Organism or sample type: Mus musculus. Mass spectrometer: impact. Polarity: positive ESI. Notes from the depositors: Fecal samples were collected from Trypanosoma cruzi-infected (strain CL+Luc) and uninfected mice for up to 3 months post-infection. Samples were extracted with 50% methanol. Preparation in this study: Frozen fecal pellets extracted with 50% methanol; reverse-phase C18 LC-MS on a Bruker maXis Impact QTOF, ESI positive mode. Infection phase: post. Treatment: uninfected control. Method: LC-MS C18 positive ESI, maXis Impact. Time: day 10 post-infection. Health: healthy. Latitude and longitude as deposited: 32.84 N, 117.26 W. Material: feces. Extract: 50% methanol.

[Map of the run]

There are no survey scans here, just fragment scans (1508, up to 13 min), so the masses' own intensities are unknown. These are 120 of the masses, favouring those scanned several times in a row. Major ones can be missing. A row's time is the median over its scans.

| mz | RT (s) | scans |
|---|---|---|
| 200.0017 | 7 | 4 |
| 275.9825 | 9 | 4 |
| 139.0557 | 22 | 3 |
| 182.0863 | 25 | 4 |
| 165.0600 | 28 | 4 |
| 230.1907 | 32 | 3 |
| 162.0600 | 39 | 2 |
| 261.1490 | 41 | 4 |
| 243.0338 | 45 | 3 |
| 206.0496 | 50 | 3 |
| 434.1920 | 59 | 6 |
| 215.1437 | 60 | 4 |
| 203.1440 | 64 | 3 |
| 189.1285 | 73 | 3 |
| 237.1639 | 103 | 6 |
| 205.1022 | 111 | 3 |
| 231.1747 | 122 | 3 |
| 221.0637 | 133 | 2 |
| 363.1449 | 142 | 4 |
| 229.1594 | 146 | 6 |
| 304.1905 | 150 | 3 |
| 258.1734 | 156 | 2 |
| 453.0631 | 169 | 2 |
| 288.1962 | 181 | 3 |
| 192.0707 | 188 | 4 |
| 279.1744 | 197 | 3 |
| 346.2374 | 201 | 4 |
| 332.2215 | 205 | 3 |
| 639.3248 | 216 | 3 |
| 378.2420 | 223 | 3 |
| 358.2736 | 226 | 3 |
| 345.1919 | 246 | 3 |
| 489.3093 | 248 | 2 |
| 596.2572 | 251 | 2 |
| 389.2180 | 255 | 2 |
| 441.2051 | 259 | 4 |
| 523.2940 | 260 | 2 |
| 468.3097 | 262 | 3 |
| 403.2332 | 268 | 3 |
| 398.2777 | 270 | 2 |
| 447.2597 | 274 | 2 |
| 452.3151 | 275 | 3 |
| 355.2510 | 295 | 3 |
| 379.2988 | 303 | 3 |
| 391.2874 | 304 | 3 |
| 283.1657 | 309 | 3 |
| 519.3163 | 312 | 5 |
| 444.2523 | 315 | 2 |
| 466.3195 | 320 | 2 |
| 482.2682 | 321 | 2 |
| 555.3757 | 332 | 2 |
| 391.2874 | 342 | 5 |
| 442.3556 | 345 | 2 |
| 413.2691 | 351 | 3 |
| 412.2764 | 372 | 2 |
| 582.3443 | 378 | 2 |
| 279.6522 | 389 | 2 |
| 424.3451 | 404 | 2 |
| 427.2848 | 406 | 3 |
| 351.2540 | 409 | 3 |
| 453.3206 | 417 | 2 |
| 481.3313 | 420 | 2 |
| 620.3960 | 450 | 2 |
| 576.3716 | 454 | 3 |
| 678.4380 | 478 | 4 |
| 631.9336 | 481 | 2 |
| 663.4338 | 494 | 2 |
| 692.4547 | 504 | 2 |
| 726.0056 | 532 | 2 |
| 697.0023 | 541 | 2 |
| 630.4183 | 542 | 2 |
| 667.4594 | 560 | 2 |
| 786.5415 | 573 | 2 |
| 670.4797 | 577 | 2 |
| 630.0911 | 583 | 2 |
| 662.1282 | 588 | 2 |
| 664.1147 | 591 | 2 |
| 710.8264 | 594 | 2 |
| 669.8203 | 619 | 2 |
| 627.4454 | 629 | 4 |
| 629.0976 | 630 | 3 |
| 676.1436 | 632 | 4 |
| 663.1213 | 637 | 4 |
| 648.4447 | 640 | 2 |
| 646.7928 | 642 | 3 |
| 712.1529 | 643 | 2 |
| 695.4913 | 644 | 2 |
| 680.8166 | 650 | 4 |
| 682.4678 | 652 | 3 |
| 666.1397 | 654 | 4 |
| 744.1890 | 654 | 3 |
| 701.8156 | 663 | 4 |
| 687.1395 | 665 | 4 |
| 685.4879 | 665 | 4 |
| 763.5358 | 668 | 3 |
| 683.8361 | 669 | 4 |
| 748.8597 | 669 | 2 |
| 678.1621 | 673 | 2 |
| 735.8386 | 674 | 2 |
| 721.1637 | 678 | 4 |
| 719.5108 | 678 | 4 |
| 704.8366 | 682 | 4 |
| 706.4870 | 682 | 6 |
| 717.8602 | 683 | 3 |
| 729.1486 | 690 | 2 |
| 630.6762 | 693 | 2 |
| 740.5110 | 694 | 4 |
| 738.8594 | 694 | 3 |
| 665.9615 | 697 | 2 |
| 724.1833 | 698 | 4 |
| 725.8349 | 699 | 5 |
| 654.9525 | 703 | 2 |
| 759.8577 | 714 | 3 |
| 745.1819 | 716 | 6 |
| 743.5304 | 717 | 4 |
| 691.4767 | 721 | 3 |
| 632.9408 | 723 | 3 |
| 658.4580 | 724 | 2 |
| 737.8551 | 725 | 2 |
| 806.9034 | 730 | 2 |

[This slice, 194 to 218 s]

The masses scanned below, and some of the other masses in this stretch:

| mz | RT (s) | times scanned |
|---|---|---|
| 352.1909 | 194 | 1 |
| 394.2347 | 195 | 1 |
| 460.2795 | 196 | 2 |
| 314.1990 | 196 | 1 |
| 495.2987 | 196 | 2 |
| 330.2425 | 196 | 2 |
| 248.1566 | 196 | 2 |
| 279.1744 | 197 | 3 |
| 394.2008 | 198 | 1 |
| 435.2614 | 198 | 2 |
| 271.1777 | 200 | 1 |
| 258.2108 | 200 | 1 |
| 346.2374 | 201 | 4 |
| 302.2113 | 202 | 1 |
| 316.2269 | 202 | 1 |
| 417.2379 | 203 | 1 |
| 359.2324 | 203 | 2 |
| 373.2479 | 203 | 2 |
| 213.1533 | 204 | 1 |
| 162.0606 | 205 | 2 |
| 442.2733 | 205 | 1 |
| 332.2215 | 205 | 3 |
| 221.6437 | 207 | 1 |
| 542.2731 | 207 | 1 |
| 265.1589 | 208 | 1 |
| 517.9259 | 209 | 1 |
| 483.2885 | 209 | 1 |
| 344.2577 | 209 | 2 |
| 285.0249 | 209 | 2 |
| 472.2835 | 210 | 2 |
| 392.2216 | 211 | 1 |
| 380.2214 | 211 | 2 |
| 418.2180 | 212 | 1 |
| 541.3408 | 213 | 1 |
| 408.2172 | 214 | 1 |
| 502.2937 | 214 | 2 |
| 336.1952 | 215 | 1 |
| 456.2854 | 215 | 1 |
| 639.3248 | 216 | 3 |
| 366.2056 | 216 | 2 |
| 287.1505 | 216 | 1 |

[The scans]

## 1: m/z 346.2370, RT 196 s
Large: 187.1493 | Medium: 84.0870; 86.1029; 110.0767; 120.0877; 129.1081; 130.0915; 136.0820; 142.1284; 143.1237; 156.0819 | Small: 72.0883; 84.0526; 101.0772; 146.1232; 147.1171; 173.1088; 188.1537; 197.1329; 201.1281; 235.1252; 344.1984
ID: Ion C16H32N3O5+, likely [M+H]+ of C16H31N3O5; structure open. Much of the strong signal is not assigned to this ion.

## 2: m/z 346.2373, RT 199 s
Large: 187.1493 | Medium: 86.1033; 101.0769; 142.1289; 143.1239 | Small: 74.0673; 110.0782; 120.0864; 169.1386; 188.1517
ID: Ion C16H32N3O5+, likely [M+H]+ of C16H31N3O5; structure open. A better scan would help confirm this. (p = 0.75).
Peak assignments: m/z 187.1493 C14H19+

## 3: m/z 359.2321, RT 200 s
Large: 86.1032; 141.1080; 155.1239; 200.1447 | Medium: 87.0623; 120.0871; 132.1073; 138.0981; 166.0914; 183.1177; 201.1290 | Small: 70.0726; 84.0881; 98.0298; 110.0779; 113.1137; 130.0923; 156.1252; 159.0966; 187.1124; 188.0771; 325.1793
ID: Best ion formula, uncertain: C16H31N4O5+. A better scan would help confirm this. Much of the strong signal is not assigned to this ion.

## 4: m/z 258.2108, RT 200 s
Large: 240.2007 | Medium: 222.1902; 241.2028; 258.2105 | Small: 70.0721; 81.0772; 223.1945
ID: Mass differences fit H2O to 240.2007, 2 H2O to 222.1902.

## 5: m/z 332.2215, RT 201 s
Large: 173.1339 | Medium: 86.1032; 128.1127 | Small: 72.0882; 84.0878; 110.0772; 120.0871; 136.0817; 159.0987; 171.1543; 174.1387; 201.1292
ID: Best ion formula, uncertain: C15H30N3O5+. (p = 0.68).
Peak assignments: m/z 173.1339 C13H17+ | m/z 201.1292 C14H17O+
Possible structures for C15H29N3O5 [M+H]+ (probability): Ser-Leu-Leu, CC(C)CC(NC(=O)C(CC(C)C)NC(=O)C(N)CO)C(=O)O: 15% | Ser-Ile-Ile, CCC(C)C(NC(=O)C(NC(=O)C(N)CO)C(C)CC)C(=O)O: 4% | Thr-Val-Leu, CC(C)CC(NC(=O)C(NC(=O)C(N)C(C)O)C(C)C)C(=O)O: 4% | Ser-Ile-Leu, CCC(C)C(NC(=O)C(N)CO)C(=O)NC(CC(C)C)C(=O)O: 4% | Ser-Leu-Ile, CCC(C)C(NC(=O)C(CC(C)C)NC(=O)C(N)CO)C(=O)O: 3% | other: 70%

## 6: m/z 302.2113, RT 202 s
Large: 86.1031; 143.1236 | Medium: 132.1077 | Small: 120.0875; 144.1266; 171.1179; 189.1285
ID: Ion C14H28N3O4+, likely [M+H]+ of C14H27N3O4; structure open. Much of the strong signal is not assigned to this ion.

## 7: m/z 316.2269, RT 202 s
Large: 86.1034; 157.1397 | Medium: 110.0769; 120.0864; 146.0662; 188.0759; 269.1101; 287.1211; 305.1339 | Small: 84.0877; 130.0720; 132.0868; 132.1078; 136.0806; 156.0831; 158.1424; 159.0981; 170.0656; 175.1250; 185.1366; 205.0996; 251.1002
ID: Ion C15H30N3O4+, likely [M+H]+ of C15H29N3O4; structure open. Much of the strong signal is not assigned to this ion.

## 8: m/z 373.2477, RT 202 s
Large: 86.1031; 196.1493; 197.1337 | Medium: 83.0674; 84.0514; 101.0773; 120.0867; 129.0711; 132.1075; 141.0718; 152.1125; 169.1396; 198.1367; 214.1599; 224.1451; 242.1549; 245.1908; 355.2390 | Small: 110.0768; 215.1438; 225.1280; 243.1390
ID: Composition C17H33N4O5+; not identified further. A better scan would help confirm this. Much of the strong signal is not assigned to this ion.

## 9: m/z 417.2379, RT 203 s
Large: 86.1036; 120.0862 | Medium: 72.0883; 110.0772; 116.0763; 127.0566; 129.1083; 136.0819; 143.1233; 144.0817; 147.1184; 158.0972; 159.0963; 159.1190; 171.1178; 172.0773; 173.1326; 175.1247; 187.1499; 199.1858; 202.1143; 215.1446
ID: By mass alone: 147.1184 C11H15+, 144.0817 C10H10N+.

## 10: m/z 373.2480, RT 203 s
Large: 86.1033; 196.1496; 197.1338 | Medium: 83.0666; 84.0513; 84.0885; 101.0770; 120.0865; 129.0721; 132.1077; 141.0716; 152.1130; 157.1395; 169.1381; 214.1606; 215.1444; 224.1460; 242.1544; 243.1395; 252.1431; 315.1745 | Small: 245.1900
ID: Best ion formula, uncertain: C17H33N4O5+. Much of the strong signal is not assigned to this ion.

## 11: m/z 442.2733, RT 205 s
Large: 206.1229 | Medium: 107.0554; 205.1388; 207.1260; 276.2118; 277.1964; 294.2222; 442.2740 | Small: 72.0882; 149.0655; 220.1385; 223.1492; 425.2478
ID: Best ion formula, uncertain: C25H36N3O4+. A better scan would help confirm this. Much of the strong signal is not assigned to this ion.

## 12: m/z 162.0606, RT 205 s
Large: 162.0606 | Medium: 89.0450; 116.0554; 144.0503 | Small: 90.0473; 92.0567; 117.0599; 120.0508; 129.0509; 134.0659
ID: Best ion formula, uncertain: C6H12NO2S+. A better scan would help confirm this.

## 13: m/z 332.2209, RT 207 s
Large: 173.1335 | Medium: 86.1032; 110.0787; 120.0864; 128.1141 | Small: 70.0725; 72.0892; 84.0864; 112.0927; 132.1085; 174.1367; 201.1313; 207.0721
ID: Best ion formula, uncertain: C15H30N3O5+. (p = 0.68).
Peak assignments: m/z 173.1335 C13H17+
Possible structures for C15H29N3O5 [M+H]+ (probability): Ser-Leu-Leu, CC(C)CC(NC(=O)C(CC(C)C)NC(=O)C(N)CO)C(=O)O: 15% | Ser-Ile-Ile, CCC(C)C(NC(=O)C(NC(=O)C(N)CO)C(C)CC)C(=O)O: 4% | Thr-Val-Leu, CC(C)CC(NC(=O)C(NC(=O)C(N)C(C)O)C(C)C)C(=O)O: 4% | Ser-Ile-Leu, CCC(C)C(NC(=O)C(N)CO)C(=O)NC(CC(C)C)C(=O)O: 4% | Ser-Leu-Ile, CCC(C)C(NC(=O)C(CC(C)C)NC(=O)C(N)CO)C(=O)O: 3% | other: 70%

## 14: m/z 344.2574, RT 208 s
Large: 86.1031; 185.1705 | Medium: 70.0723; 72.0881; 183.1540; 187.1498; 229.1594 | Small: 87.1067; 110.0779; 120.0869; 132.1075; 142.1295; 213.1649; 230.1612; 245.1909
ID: Ion C17H34N3O4+, likely [M+H]+ of C17H33N3O4; structure open. Much of the strong signal is not assigned to this ion.

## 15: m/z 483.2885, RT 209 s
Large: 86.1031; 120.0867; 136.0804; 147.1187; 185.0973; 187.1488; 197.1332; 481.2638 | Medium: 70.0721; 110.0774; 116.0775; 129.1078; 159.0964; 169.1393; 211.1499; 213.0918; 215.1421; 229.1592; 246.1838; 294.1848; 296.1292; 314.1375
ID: By mass alone: 147.1187 C11H15+.

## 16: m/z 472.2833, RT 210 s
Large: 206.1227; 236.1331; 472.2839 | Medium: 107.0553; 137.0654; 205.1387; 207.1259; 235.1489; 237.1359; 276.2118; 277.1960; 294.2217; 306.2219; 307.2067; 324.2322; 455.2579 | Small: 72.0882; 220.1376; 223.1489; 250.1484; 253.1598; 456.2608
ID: Best ion formula, uncertain: C26H38N3O5+. (p = 0.64).
Peak assignments: m/z 223.1489 C17H19+ | m/z 235.1489 C18H19+ | m/z 253.1598 C18H21O+ | m/z 277.1960 C21H25+ | m/z 307.2067 C22H27O+ | m/z 455.2579 C26H35N2O5+ | m/z 472.2839 C26H38N3O5+ precursor
Possible structures for C26H37N3O5 [M+H]+ (probability): COc1cc(CCC(=O)NCCCN(CCCCN)C(=O)CCc2ccc(O)cc2)ccc1O (in silico): 7% | COc1cc(CCC(=O)NCCCCNCCCNC(=O)CCc2ccc(O)cc2)ccc1O (in silico): 3% | other: 90%

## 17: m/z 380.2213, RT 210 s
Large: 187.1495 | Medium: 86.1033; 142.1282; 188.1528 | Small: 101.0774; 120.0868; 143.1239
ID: Ion C19H30N3O5+, likely [M+H]+ of C19H29N3O5; structure open. (p = 0.92). Class: Polypeptides.
Peak assignments: m/z 187.1495 C14H19+
Possible structures for C19H29N3O5 [M+H]+ (probability): Thr-Leu-Phe, CC(C)CC(NC(=O)C(N)C(C)O)C(=O)NC(Cc1ccccc1)C(=O)O: 12% | Thr-Ile-Phe, CCC(C)C(NC(=O)C(N)C(C)O)C(=O)NC(Cc1ccccc1)C(=O)O: 11% | other: 77%

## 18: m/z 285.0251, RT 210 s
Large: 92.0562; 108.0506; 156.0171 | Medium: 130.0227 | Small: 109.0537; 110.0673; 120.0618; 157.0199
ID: Best ion formula, uncertain: C10H10ClN4O2S+. A better scan would help confirm this. Much of the strong signal is not assigned to this ion.

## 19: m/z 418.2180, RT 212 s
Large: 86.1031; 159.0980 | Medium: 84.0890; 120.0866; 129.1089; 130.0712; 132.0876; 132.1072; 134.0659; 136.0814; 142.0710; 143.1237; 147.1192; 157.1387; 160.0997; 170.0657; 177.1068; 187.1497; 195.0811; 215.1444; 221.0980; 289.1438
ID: Not annotated.

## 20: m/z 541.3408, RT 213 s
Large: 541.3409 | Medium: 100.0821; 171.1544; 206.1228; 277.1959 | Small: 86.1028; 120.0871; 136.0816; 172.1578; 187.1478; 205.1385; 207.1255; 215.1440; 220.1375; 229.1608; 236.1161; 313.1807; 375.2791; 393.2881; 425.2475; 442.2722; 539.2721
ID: Best ion formula, uncertain: C30H45N4O5+. A better scan would help confirm this.

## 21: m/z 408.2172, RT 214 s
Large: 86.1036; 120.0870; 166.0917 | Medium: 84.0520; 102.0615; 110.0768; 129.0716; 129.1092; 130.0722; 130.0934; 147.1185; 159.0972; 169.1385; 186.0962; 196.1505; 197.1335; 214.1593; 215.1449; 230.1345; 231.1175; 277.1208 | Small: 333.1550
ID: Best ion formula, uncertain: C20H30N3O6+.

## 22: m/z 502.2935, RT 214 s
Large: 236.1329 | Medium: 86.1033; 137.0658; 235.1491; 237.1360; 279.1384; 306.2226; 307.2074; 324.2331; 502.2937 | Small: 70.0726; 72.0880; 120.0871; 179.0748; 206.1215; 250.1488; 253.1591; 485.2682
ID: Best ion formula, uncertain: C27H40N3O6+. (p = 0.60).
Peak assignments: m/z 235.1491 C18H19+ | m/z 253.1591 C18H21O+ | m/z 279.1384 C19H19O2+ | m/z 306.2226 C22H28N+ | m/z 307.2074 C22H27O+ | m/z 485.2682 C27H37N2O6+ | m/z 502.2937 C27H40N3O6+ precursor
Possible structures for C27H39N3O6 [M+H]+ (probability): COc1cc(CCC(=O)NCCCN(CCCCN)C(=O)CCc2ccc(O)c(OC)c2)ccc1O (in silico): 9% | COc1cc(CCC(=O)NCCCCNCCCNC(=O)CCc2ccc(O)c(OC)c2)ccc1O (in silico): 4% | other: 87%

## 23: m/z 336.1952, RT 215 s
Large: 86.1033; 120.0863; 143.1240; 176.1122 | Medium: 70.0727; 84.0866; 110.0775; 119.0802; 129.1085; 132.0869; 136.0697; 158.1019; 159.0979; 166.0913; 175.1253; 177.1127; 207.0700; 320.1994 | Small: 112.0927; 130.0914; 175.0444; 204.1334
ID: Best ion formula, uncertain: C17H26N3O4+. A better scan would help confirm this. Much of the strong signal is not assigned to this ion.

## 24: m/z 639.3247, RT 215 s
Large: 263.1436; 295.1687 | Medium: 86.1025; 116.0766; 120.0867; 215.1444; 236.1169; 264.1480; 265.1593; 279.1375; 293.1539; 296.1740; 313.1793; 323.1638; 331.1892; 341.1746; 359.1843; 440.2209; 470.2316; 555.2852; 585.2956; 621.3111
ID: Best ion formula, uncertain: C30H47N4O11+. (p = 0.64).
Peak assignments: m/z 215.1444 C15H19O+ | m/z 263.1436 C19H19O+ | m/z 265.1593 C19H21O+ | m/z 331.1892 C15H27N2O6+ | m/z 585.2956 C30H41N4O8+ | m/z 621.3111 C30H45N4O10+
Possible structures for C30H46N4O11 [M+H]+ (probability): CC(C)CC(NC(=O)C(NCC(=O)C(O)C(O)C(O)CO)C(C)O)C(=O)NC(Cc1ccccc1)C(=O)N1CCCC1C(=O)O (in silico): 14% | other: 86%

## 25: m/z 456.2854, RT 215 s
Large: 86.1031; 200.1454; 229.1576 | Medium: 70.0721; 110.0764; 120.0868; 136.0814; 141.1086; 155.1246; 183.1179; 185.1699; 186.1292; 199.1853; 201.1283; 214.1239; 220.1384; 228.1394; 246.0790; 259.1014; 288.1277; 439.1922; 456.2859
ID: Best ion formula, uncertain: C21H38N5O6+. A better scan would help confirm this.

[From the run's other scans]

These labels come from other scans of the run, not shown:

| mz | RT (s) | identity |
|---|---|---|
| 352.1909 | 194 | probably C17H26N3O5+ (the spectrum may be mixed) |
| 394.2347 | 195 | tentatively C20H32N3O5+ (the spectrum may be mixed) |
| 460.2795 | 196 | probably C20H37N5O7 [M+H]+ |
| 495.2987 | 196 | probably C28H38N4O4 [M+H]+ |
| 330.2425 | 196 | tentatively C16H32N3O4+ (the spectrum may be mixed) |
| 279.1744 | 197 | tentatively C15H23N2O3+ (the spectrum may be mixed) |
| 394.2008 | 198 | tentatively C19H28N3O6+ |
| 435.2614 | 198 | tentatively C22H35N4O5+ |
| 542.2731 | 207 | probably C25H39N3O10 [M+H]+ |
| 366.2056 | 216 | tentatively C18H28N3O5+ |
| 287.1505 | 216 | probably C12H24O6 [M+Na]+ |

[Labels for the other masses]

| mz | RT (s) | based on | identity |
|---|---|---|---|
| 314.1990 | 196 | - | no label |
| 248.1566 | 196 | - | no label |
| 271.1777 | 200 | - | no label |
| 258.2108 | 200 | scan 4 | no label |
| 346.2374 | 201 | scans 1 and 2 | probably C16H31N3O5 [M+H]+ (the spectrum may be mixed) |
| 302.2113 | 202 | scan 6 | probably C14H27N3O4 [M+H]+ (the spectrum may be mixed) |
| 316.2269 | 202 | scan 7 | probably C15H29N3O4 [M+H]+ (the spectrum may be mixed) |
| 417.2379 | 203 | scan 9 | no label |
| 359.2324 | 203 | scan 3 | tentatively C16H31N4O5+ (the spectrum may be mixed) |
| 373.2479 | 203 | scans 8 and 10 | probably C17H33N4O5+ (the spectrum may be mixed) |
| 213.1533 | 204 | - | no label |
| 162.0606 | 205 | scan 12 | tentatively C6H12NO2S+ |
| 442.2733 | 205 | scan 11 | tentatively C25H36N3O4+ (the spectrum may be mixed) |
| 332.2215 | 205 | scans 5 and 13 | tentatively C15H30N3O5+ |
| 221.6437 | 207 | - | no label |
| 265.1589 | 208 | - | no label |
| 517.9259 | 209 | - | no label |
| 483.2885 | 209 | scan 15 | no label |
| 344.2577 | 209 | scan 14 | probably C17H33N3O4 [M+H]+ (the spectrum may be mixed) |
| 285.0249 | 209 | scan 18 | tentatively C10H10ClN4O2S+ (the spectrum may be mixed) |
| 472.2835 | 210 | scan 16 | tentatively C26H38N3O5+ |
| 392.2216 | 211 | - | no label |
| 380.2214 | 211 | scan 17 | probably C19H29N3O5 [M+H]+ |
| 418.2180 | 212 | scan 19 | no label |
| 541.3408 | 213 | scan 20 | tentatively C30H45N4O5+ |
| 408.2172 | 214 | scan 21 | tentatively C20H30N3O6+ |
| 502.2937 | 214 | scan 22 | tentatively C27H40N3O6+ |
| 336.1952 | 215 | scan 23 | tentatively C17H26N3O4+ (the spectrum may be mixed) |
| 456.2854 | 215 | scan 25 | tentatively C21H38N5O6+ |
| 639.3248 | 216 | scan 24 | tentatively C30H47N4O11+ |